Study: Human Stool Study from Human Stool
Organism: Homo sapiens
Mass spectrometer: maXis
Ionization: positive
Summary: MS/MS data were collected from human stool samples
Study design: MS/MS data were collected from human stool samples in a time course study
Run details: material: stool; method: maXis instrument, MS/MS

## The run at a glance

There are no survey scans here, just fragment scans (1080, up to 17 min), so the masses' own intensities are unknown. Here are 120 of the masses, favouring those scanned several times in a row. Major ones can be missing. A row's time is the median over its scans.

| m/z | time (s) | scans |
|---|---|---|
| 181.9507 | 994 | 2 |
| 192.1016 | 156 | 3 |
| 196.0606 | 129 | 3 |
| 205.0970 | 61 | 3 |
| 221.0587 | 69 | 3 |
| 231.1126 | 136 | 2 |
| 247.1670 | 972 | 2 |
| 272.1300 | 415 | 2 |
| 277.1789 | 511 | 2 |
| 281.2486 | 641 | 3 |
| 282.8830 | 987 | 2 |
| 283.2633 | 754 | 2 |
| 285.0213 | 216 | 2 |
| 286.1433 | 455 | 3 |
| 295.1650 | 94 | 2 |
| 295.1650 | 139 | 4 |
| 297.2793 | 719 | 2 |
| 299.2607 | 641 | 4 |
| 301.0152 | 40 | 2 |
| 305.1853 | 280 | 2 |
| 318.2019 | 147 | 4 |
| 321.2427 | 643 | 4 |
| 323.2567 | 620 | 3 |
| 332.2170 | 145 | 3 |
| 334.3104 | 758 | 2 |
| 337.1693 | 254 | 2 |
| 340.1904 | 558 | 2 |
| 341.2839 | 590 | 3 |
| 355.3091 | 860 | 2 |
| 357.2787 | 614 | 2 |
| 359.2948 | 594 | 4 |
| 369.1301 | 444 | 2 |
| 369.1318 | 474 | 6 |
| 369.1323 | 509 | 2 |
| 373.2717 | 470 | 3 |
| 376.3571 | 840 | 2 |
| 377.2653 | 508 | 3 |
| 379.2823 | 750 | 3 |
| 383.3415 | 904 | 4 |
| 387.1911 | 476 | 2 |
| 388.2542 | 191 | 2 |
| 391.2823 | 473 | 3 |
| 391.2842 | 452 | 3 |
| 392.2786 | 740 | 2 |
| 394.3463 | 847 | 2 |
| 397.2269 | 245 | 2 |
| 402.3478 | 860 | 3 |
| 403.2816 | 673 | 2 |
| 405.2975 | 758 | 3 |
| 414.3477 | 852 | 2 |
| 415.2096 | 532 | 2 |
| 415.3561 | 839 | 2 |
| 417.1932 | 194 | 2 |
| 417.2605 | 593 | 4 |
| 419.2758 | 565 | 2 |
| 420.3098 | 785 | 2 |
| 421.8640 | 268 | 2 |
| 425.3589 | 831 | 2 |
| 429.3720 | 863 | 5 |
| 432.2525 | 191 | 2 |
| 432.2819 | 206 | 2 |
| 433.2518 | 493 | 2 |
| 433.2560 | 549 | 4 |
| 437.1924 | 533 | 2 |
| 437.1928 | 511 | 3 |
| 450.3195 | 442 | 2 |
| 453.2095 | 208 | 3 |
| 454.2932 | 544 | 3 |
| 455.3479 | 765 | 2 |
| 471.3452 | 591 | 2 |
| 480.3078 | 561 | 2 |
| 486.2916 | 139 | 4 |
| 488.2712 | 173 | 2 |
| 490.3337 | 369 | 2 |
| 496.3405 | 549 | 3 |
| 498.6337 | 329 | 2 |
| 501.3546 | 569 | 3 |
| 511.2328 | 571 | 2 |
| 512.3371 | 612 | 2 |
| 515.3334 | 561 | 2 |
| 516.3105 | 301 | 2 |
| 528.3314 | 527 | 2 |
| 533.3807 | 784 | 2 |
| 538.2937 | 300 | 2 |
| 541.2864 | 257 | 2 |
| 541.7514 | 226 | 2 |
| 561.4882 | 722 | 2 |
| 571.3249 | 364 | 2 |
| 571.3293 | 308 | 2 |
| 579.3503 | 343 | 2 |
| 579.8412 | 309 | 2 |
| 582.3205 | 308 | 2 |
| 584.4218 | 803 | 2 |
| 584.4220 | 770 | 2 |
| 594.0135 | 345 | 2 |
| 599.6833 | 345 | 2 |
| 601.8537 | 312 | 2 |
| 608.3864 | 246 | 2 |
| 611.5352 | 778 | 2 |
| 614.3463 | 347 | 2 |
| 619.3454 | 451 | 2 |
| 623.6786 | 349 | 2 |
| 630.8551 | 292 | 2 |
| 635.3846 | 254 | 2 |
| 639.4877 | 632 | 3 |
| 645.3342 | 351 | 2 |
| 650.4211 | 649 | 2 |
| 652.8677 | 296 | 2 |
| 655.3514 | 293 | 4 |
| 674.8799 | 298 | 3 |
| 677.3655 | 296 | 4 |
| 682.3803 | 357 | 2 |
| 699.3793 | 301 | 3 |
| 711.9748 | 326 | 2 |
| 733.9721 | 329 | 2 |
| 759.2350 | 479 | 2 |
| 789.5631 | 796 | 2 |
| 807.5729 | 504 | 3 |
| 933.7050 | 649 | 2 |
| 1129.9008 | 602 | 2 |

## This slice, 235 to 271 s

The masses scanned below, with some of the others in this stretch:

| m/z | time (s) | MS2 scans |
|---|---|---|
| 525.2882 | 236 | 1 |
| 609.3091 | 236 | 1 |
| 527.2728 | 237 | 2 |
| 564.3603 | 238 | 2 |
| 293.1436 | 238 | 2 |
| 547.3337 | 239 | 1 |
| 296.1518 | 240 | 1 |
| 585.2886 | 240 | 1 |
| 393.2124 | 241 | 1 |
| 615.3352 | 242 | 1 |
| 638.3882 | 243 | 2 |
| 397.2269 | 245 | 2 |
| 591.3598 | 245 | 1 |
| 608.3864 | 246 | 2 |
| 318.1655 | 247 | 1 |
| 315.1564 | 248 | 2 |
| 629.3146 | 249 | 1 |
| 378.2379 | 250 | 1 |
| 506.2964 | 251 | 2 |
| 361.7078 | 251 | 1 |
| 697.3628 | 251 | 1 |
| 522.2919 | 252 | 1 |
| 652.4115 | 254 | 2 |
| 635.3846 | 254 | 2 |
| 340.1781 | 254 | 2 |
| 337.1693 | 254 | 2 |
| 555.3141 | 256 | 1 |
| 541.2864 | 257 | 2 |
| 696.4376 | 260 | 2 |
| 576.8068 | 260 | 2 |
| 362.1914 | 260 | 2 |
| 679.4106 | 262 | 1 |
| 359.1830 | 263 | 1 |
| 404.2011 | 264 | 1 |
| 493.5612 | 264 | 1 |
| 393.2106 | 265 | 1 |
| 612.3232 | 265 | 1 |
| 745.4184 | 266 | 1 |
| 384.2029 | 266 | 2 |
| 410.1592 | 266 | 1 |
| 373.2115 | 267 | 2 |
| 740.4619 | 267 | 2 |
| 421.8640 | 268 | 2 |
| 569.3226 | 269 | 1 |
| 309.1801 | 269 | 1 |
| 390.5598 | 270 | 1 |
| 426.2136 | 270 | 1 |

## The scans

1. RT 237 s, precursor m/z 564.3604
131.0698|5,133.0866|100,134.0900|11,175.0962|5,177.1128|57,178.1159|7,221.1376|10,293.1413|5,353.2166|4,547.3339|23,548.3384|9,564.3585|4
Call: [M+NH4]+ of C24H50O13, probably dodecaethylene glycol, OCCOCCOCCOCCOCCOCCOCCOCCOCCOCCOCCOCCO. Class: Organooxygen compounds.
Chance of each structure for C24H50O13 [M+NH4]+: 0.82 dodecaethylene glycol, OCCOCCOCCOCCOCCOCCOCCOCCOCCOCCOCCOCCO; 0.18 other
Peak formulas, by exact mass: 131.0698 = C6H11O3+; 133.0866 = C6H13O3+; 175.0962 = C8H15O4+; 177.1128 = C8H17O4+; 221.1376 = C10H21O5+; 547.3339 = C24H51O13+ (NH3 lost); 564.3585 = C24H54NO13+ (precursor)

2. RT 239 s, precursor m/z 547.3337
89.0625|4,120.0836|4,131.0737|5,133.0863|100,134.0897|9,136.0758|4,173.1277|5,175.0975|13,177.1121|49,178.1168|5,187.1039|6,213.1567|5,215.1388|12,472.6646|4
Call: Elutes with scan 1, and the two masses fit one molecule, C24H50O13, as [M+NH4]+ there and [M+H]+ here. [M+H]+ of C24H50O13, probably dodecaethylene glycol, OCCOCCOCCOCCOCCOCCOCCOCCOCCOCCOCCOCCO. This scan alone may not settle the call.
Chance of each structure for C24H50O13 [M+H]+: 0.77 dodecaethylene glycol, OCCOCCOCCOCCOCCOCCOCCOCCOCCOCCOCCOCCO; 0.04 OCCOCCOCCOCCOCCOCCCCOCCOCCOCCOCCOCCOO; 0.19 other
Peak formulas, by exact mass: 133.0863 = C6H13O3+; 175.0975 = C8H15O4+; 177.1121 = C8H17O4+

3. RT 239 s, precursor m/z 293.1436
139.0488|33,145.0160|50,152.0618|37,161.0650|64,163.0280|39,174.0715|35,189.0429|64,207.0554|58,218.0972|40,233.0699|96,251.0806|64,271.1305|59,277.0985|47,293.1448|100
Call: Likely metal adduct ion.

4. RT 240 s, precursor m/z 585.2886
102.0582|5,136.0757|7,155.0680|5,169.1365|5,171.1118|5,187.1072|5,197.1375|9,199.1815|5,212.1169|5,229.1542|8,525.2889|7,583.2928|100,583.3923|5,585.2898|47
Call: Appears at about the same time as scan 1, and together they fit one molecule, C24H50O13, as [M+NH4]+ there and [M+K]+ here. So this ion is probably C24H50KO13+.

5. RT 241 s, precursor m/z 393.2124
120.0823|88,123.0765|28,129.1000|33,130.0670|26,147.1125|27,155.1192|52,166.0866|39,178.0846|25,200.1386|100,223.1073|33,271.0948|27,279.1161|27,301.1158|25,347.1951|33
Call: Ion C19H29N4O5+, likely [M+H]+ of C19H28N4O5; structure open. This scan alone may not settle the call.
Chance of each structure for C19H28N4O5 [M+H]+: 0.08 Gln-Val-Phe, CC(C)C(NC(=O)C(N)CCC(N)=O)C(=O)NC(Cc1ccccc1)C(=O)O; 0.04 Asn-Ile-Phe, CCC(C)C(NC(=O)C(N)CC(N)=O)C(=O)NC(Cc1ccccc1)C(=O)O; 0.03 Leu-Asn-Phe, CC(C)CC(N)C(=O)NC(CC(N)=O)C(=O)NC(Cc1ccccc1)C(=O)O; 0.85 other
Peak formulas, by exact mass: 120.0823 = C8H10N+; 123.0765 = C3H11N2O3+; 147.1125 = C6H15N2O2+; 155.1192 = C8H15N2O+; 166.0866 = C9H12NO2+; 200.1386 = C9H18N3O2+; 223.1073 = C11H15N2O3+; 271.0948 = C16H15O4+; 301.1158 = C16H17N2O4+

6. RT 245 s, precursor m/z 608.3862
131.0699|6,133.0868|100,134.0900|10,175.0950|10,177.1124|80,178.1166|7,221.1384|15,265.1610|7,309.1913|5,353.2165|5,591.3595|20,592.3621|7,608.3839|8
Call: [M+NH4]+ of C26H54O14, probably HO-PEG13-OH, OCCOCCOCCOCCOCCOCCOCCOCCOCCOCCOCCOCCOCCO. Class: Organooxygen compounds.
Chance of each structure for C26H54O14 [M+NH4]+: 0.74 HO-PEG13-OH, OCCOCCOCCOCCOCCOCCOCCOCCOCCOCCOCCOCCOCCO; 0.26 other
Peak formulas, by exact mass: 131.0699 = C6H11O3+; 133.0868 = C6H13O3+; 175.0950 = C8H15O4+; 177.1124 = C8H17O4+; 221.1384 = C10H21O5+; 265.1610 = C19H21O+; 309.1913 = C14H29O7+; 591.3595 = C26H55O14+ (NH3 lost); 608.3839 = C26H58NO14+ (precursor)

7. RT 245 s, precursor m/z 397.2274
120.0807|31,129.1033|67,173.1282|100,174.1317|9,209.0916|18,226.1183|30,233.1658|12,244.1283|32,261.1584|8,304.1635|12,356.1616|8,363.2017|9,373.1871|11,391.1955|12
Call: By mass alone: 129.1033 C6H13N2O+, 120.0807 C8H10N+. Often a marker: 120.0807 (phenylalanine immonium); isomers are possible.

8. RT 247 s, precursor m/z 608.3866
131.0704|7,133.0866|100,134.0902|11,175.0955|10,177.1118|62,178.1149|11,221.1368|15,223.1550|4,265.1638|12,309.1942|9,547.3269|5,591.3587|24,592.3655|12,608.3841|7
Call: [M+NH4]+ of C26H54O14, probably HO-PEG13-OH, OCCOCCOCCOCCOCCOCCOCCOCCOCCOCCOCCOCCOCCO. Class: Organooxygen compounds.
Chance of each structure for C26H54O14 [M+NH4]+: 0.82 HO-PEG13-OH, OCCOCCOCCOCCOCCOCCOCCOCCOCCOCCOCCOCCOCCO; 0.18 other
Peak formulas, by exact mass: 131.0704 = C6H11O3+; 133.0866 = C6H13O3+; 175.0955 = C8H15O4+; 177.1118 = C8H17O4+; 221.1368 = C10H21O5+; 223.1550 = C10H23O5+; 265.1638 = C12H25O6+; 591.3587 = C26H55O14+ (NH3 lost); 608.3841 = C26H58NO14+ (precursor)

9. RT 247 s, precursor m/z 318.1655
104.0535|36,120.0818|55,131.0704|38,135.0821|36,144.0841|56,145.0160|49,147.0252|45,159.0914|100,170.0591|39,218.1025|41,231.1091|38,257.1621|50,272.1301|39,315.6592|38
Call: By mass alone: 120.0818 C8H10N+. Often a marker: 120.0818 (phenylalanine immonium); isomers are possible.

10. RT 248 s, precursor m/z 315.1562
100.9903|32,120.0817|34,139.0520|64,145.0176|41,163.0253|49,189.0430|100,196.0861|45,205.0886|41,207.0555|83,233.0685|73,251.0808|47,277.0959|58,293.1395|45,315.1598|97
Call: By mass alone: 120.0817 C8H10N+. Often a marker: 120.0817 (phenylalanine immonium); isomers are possible.

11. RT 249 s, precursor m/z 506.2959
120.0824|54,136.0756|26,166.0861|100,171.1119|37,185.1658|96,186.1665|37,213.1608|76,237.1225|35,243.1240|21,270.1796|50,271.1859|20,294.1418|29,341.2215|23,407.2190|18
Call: Tentative composition C25H40N5O6+.
Peak formulas, by exact mass: 136.0756 = C8H10NO+; 166.0861 = C9H12NO2+; 171.1119 = C8H15N2O2+; 185.1658 = C10H21N2O+; 213.1608 = C11H21N2O2+; 237.1225 = C12H17N2O3+; 294.1418 = C9H20N5O6+; 407.2190 = C21H31N2O6+ (C4H9N3 lost)

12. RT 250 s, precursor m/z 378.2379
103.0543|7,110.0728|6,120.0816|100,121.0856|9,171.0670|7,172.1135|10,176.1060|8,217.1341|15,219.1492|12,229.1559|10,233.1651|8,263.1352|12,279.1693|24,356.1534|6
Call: Tentative composition C20H32N3O4+.
Chance of each structure for C20H31N3O4 [M+H]+: 0.16 Phe-Val-Ile, CCC(C)C(NC(=O)C(NC(=O)C(N)Cc1ccccc1)C(C)C)C(=O)O; 0.06 Val-Phe-Ile, CCC(C)C(NC(=O)C(Cc1ccccc1)NC(=O)C(N)C(C)C)C(=O)O; 0.78 other
Peak formulas, by exact mass: 103.0543 = C8H7+; 120.0816 = C8H10N+; 172.1135 = C12H14N+; 176.1060 = C11H14NO+; 217.1341 = C13H17N2O+; 219.1492 = C13H19N2O+; 229.1559 = C11H21N2O3+; 233.1651 = C14H21N2O+; 279.1693 = C15H23N2O3+ (C5H9NO lost)

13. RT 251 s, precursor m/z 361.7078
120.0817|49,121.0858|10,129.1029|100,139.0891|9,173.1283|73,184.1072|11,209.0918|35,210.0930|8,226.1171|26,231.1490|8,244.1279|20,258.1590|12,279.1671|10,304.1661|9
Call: By mass alone: 120.0817 C8H10N+. Often a marker: 120.0817 (phenylalanine immonium); isomers are possible.

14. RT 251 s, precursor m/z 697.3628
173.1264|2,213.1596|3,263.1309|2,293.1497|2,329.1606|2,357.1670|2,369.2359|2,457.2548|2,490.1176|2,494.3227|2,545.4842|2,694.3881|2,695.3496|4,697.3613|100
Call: Tentative composition C30H58NaO16+. Another ion of the same compound would help confirm this.

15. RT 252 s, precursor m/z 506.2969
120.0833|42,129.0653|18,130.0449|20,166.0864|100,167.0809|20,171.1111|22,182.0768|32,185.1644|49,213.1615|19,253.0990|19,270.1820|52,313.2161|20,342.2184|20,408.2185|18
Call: Ion C25H40N5O6+, likely [M+H]+ of C25H39N5O6; structure open. Class: Polypeptides. This scan alone may not settle the call.
Peak formulas, by exact mass: 129.0653 = C5H9N2O2+; 166.0864 = C9H12NO2+; 167.0809 = C8H11N2O2+; 182.0768 = C4H12N3O5+; 185.1644 = C10H21N2O+; 213.1615 = C11H21N2O2+; 270.1820 = C13H24N3O3+; 313.2161 = C21H29O2+; 342.2184 = C20H28N3O2+

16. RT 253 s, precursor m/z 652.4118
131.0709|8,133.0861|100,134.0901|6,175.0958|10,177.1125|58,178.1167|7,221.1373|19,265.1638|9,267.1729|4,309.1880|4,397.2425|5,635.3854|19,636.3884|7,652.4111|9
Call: [M+NH4]+ of C28H58O15, probably HO-PEG14-OH, OCCOCCOCCOCCOCCOCCOCCOCCOCCOCCOCCOCCOCCOCCO. Class: Organooxygen compounds.
Chance of each structure for C28H58O15 [M+NH4]+: 0.82 HO-PEG14-OH, OCCOCCOCCOCCOCCOCCOCCOCCOCCOCCOCCOCCOCCOCCO; 0.18 other
Peak formulas, by exact mass: 131.0709 = C6H11O3+; 133.0861 = C6H13O3+; 175.0958 = C8H15O4+; 177.1125 = C8H17O4+; 221.1373 = C10H21O5+; 265.1638 = C12H25O6+; 267.1729 = C19H23O+; 309.1880 = C14H29O7+; 635.3854 = C28H59O15+ (NH3 lost); 652.4111 = C28H62NO15+ (precursor)

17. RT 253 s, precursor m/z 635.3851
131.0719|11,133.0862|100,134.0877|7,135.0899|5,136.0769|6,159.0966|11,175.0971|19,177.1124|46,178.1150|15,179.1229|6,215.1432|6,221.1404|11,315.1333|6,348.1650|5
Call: Comes out with scan 16, and the two masses fit one molecule, C28H58O15, as [M+NH4]+ there and [M+H]+ here. [M+H]+ of C28H58O15, probably HO-PEG14-OH, OCCOCCOCCOCCOCCOCCOCCOCCOCCOCCOCCOCCOCCOCCO. Class: Organooxygen compounds.
Chance of each structure for C28H58O15 [M+H]+: 0.85 HO-PEG14-OH, OCCOCCOCCOCCOCCOCCOCCOCCOCCOCCOCCOCCOCCOCCO; 0.15 other
Peak formulas, by exact mass: 133.0862 = C6H13O3+; 175.0971 = C8H15O4+; 177.1124 = C8H17O4+; 215.1432 = C15H19O+; 221.1404 = C10H21O5+

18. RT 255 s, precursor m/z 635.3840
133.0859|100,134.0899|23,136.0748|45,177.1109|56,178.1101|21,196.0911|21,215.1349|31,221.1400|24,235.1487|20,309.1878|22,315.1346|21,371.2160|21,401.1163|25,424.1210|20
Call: Elutes with scan 16, and together they fit one molecule, C28H58O15, as [M+NH4]+ there and [M+H]+ here. So this ion is probably C28H59O15+.

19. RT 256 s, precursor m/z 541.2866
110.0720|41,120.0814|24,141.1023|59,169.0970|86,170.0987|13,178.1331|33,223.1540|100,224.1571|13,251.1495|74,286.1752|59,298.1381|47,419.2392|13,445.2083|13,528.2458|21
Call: By mass alone: 120.0814 C8H10N+. Often a marker: 120.0814 (phenylalanine immonium); isomers are possible.

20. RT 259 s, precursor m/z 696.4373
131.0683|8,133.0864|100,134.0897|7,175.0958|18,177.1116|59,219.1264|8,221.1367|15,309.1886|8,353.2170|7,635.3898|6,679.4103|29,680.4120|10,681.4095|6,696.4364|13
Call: Tentatively HO-PEG15-OH, OCCOCCOCCOCCOCCOCCOCCOCCOCCOCCOCCOCCOCCOCCOCCO (C30H62O16, [M+NH4]+). Class: Organooxygen compounds.
Chance of each structure for C30H62O16 [M+NH4]+: 0.68 HO-PEG15-OH, OCCOCCOCCOCCOCCOCCOCCOCCOCCOCCOCCOCCOCCOCCOCCO; 0.32 other
Peak formulas, by exact mass: 133.0864 = C6H13O3+; 175.0958 = C8H15O4+; 177.1116 = C8H17O4+; 221.1367 = C10H21O5+; 309.1886 = C14H29O7+; 353.2170 = C16H33O8+; 635.3898 = C28H59O15+ (C2H7NO lost); 679.4103 = C30H63O16+ (NH3 lost); 696.4364 = C30H66NO16+ (precursor)

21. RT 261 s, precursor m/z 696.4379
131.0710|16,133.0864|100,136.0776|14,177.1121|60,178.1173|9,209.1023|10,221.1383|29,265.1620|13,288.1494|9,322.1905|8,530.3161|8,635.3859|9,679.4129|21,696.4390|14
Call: [M+NH4]+ of C30H62O16, probably HO-PEG15-OH, OCCOCCOCCOCCOCCOCCOCCOCCOCCOCCOCCOCCOCCOCCOCCO. Class: Organooxygen compounds.
Chance of each structure for C30H62O16 [M+NH4]+: 0.85 HO-PEG15-OH, OCCOCCOCCOCCOCCOCCOCCOCCOCCOCCOCCOCCOCCOCCOCCO; 0.15 other
Peak formulas, by exact mass: 131.0710 = C6H11O3+; 133.0864 = C6H13O3+; 177.1121 = C8H17O4+; 209.1023 = C8H17O6+; 221.1383 = C10H21O5+; 635.3859 = C28H59O15+ (C2H7NO lost); 679.4129 = C30H63O16+ (NH3 lost); 696.4390 = C30H66NO16+ (precursor)

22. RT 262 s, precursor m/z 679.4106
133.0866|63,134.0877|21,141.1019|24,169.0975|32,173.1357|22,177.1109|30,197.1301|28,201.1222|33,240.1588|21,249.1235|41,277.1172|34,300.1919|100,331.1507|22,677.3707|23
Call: Elutes with scan 21, and the two masses fit one molecule, C30H62O16, as [M+NH4]+ there and [M+H]+ here. From this scan alone: Not annotated.

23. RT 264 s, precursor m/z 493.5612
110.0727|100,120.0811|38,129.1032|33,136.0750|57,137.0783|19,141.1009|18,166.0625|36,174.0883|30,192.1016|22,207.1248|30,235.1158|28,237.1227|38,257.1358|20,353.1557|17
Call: By mass alone: 129.1032 C6H13N2O+, 120.0811 C8H10N+. Often a marker: 120.0811 (phenylalanine immonium); isomers are possible.

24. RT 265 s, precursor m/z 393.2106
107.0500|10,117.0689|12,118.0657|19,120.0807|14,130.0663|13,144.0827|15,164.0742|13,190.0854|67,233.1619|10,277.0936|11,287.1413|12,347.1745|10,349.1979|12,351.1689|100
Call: By mass alone: 130.0663 C9H8N+, 120.0807 C8H10N+, 118.0657 C8H8N+.

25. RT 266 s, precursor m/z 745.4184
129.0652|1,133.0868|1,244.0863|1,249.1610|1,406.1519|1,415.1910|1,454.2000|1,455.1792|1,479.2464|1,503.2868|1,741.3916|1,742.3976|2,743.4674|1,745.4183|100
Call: Tentative composition C32H66NaO17+. This scan alone may not settle the call.

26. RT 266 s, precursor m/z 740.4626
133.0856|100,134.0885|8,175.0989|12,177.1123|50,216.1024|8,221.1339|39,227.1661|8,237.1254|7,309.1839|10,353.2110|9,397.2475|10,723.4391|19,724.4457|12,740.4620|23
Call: Tentatively HO-PEG16-OH, OCCOCCOCCOCCOCCOCCOCCOCCOCCOCCOCCOCCOCCOCCOCCOCCO or a related isomer (C32H66O17, [M+NH4]+).
Chance of each structure for C32H66O17 [M+NH4]+: 0.45 HO-PEG16-OH, OCCOCCOCCOCCOCCOCCOCCOCCOCCOCCOCCOCCOCCOCCOCCOCCO; 0.05 CCOC(O)COCCOCCOCCOCCOCCOCCOCCOCCOCCOCCOCCOCCOCCOCCO; 0.50 other
Peak formulas, by exact mass: 133.0856 = C6H13O3+; 177.1123 = C8H17O4+; 216.1024 = C13H14NO2+; 221.1339 = C17H17+; 227.1661 = C13H23O3+; 237.1254 = C17H17O+; 309.1839 = C21H25O2+; 353.2110 = C23H29O3+; 723.4391 = C32H67O17+ (NH3 lost); 740.4620 = C32H70NO17+ (precursor)

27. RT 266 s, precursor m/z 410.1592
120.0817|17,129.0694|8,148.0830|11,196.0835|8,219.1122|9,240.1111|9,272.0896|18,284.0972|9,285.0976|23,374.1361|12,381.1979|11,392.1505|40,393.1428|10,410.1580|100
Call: Ion C23H24NO6+, likely [M+H]+ of C23H23NO6; structure open. This scan alone may not settle the call.
Peak formulas, by exact mass: 120.0817 = C8H10N+; 129.0694 = C10H9+; 196.0835 = C6H14NO6+; 272.0896 = C15H14NO4+; 374.1361 = C23H20NO4+ (2 H2O lost); 392.1505 = C23H22NO5+ (H2O lost); 410.1580 = C23H24NO6+ (precursor)

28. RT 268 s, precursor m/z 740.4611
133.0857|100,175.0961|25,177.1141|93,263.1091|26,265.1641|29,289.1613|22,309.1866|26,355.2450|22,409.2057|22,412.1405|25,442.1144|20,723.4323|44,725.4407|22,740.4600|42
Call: Tentative composition C32H70NO17+.
Peak formulas, by exact mass: 133.0857 = C6H13O3+; 175.0961 = C8H15O4+; 263.1091 = C18H15O2+; 265.1641 = C12H25O6+; 289.1613 = C21H21O+; 309.1866 = C21H25O2+; 723.4323 = C32H67O17+ (NH3 lost); 740.4600 = C32H70NO17+ (precursor)

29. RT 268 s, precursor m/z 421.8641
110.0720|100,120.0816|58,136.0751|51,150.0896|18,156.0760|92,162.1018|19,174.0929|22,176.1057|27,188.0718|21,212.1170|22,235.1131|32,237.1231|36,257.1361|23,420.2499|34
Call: By mass alone: 120.0816 C8H10N+. Often a marker: 120.0816 (phenylalanine immonium); isomers are possible.

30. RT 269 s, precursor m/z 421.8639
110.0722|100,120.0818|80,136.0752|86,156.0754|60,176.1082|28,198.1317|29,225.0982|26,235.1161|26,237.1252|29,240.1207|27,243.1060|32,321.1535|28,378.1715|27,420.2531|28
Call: By mass alone: 120.0818 C8H10N+. Often a marker: 120.0818 (phenylalanine immonium); isomers are possible.

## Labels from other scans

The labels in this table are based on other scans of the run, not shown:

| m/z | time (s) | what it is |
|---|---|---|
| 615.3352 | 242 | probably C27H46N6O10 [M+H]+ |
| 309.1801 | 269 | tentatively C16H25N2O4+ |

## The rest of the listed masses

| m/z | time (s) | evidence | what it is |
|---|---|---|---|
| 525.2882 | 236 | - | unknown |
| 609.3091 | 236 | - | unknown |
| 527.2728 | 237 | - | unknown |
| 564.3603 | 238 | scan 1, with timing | probably [M+NH4]+ of the molecule that gives 547.3337 (likely dodecaethylene glycol), usually a lab contaminant |
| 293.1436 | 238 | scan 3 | probably a metal adduct ion, in a PEG-type series, so probably a contaminant |
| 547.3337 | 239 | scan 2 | likely dodecaethylene glycol, C24H50O13 [M+H]+, usually a lab contaminant |
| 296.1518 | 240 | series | likely an ethoxylated polymer, one of a series with steps of C2H4O |
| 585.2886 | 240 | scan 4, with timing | probably [M+K]+ of the molecule that gives 547.3337 (likely dodecaethylene glycol), usually a lab contaminant |
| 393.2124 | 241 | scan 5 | probably C19H28N4O5 [M+H]+ |
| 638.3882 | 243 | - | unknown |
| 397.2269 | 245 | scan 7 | unknown |
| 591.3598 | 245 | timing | probably [M+H]+ of the molecule that gives 608.3864 (likely HO-PEG13-OH), usually a lab contaminant |
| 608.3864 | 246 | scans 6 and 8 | likely HO-PEG13-OH, C26H54O14 [M+NH4]+, usually a lab contaminant |
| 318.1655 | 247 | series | likely an ethoxylated polymer, one of a series with steps of C2H4O |
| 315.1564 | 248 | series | likely an ethoxylated polymer, one of a series with steps of C2H4O |
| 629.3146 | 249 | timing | probably [M+K]+ of the molecule that gives 608.3864 (likely HO-PEG13-OH), usually a lab contaminant |
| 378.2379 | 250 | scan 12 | tentatively C20H32N3O4+ |
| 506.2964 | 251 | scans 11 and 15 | probably C25H39N5O6 [M+H]+ |
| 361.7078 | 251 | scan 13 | unknown |
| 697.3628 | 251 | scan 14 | tentatively C30H58NaO16+ |
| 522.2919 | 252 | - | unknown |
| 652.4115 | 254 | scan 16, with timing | probably [M+NH4]+ of the molecule that gives 635.3846 (likely HO-PEG14-OH), usually a lab contaminant |
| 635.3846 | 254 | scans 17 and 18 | likely HO-PEG14-OH, C28H58O15 [M+H]+, usually a lab contaminant |
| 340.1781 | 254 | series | likely an ethoxylated polymer, one of a series with steps of C2H4O |
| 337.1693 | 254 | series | likely an ethoxylated polymer, one of a series with steps of C2H4O |
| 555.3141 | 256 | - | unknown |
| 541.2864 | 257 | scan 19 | unknown |
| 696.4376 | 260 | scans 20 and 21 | likely HO-PEG15-OH, C30H62O16 [M+NH4]+, usually a lab contaminant |
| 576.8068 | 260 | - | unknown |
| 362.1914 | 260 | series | likely an ethoxylated polymer, one of a series with steps of C2H4O |
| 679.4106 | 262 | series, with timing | probably [M+H]+ of the molecule that gives 696.4376 (likely HO-PEG15-OH), usually a lab contaminant |
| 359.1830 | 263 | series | likely an ethoxylated polymer, one of a series with steps of C2H4O |
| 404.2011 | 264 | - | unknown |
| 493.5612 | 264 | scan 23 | unknown |
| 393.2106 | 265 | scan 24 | unknown |
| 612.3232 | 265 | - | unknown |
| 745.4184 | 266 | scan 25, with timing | probably [M+Na]+ of the molecule that gives 740.4619 (tentatively HO-PEG16-OH or an isomer), usually a lab contaminant |
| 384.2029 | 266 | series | likely an ethoxylated polymer, one of a series with steps of C2H4O |
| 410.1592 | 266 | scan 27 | probably C23H23NO6 [M+H]+ |
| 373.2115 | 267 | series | likely an ethoxylated polymer, one of a series with steps of C2H4O |
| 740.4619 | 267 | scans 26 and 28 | tentatively HO-PEG16-OH or an isomer, C32H66O17 [M+NH4]+, usually a lab contaminant |
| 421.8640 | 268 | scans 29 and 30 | unknown |
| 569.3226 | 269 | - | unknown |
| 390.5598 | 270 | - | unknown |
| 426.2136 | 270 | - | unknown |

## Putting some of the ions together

- At 239 s, 3 masses probably come from one molecule, likely dodecaethylene glycol (C24H50O13), usually a lab contaminant: 547.3337 [M+H]+, 564.3603 [M+NH4]+ and 585.2886 [M+K]+.
- At 246 s, 3 masses probably come from one molecule, likely HO-PEG13-OH (C26H54O14), usually a lab contaminant: 608.3864 [M+NH4]+, 591.3598 [M+H]+ and 629.3146 [M+K]+.
- At 254 s, 2 masses probably come from one molecule, likely HO-PEG14-OH (C28H58O15), usually a lab contaminant: 635.3846 [M+H]+ and 652.4115 [M+NH4]+.
- At 260 s, 2 masses probably come from one molecule, likely HO-PEG15-OH (C30H62O16), usually a lab contaminant: 696.4376 [M+NH4]+ and 679.4106 [M+H]+.
- At 267 s, 2 masses probably come from one molecule, tentatively HO-PEG16-OH or an isomer (C32H66O17), usually a lab contaminant: 740.4619 [M+NH4]+ and 745.4184 [M+Na]+.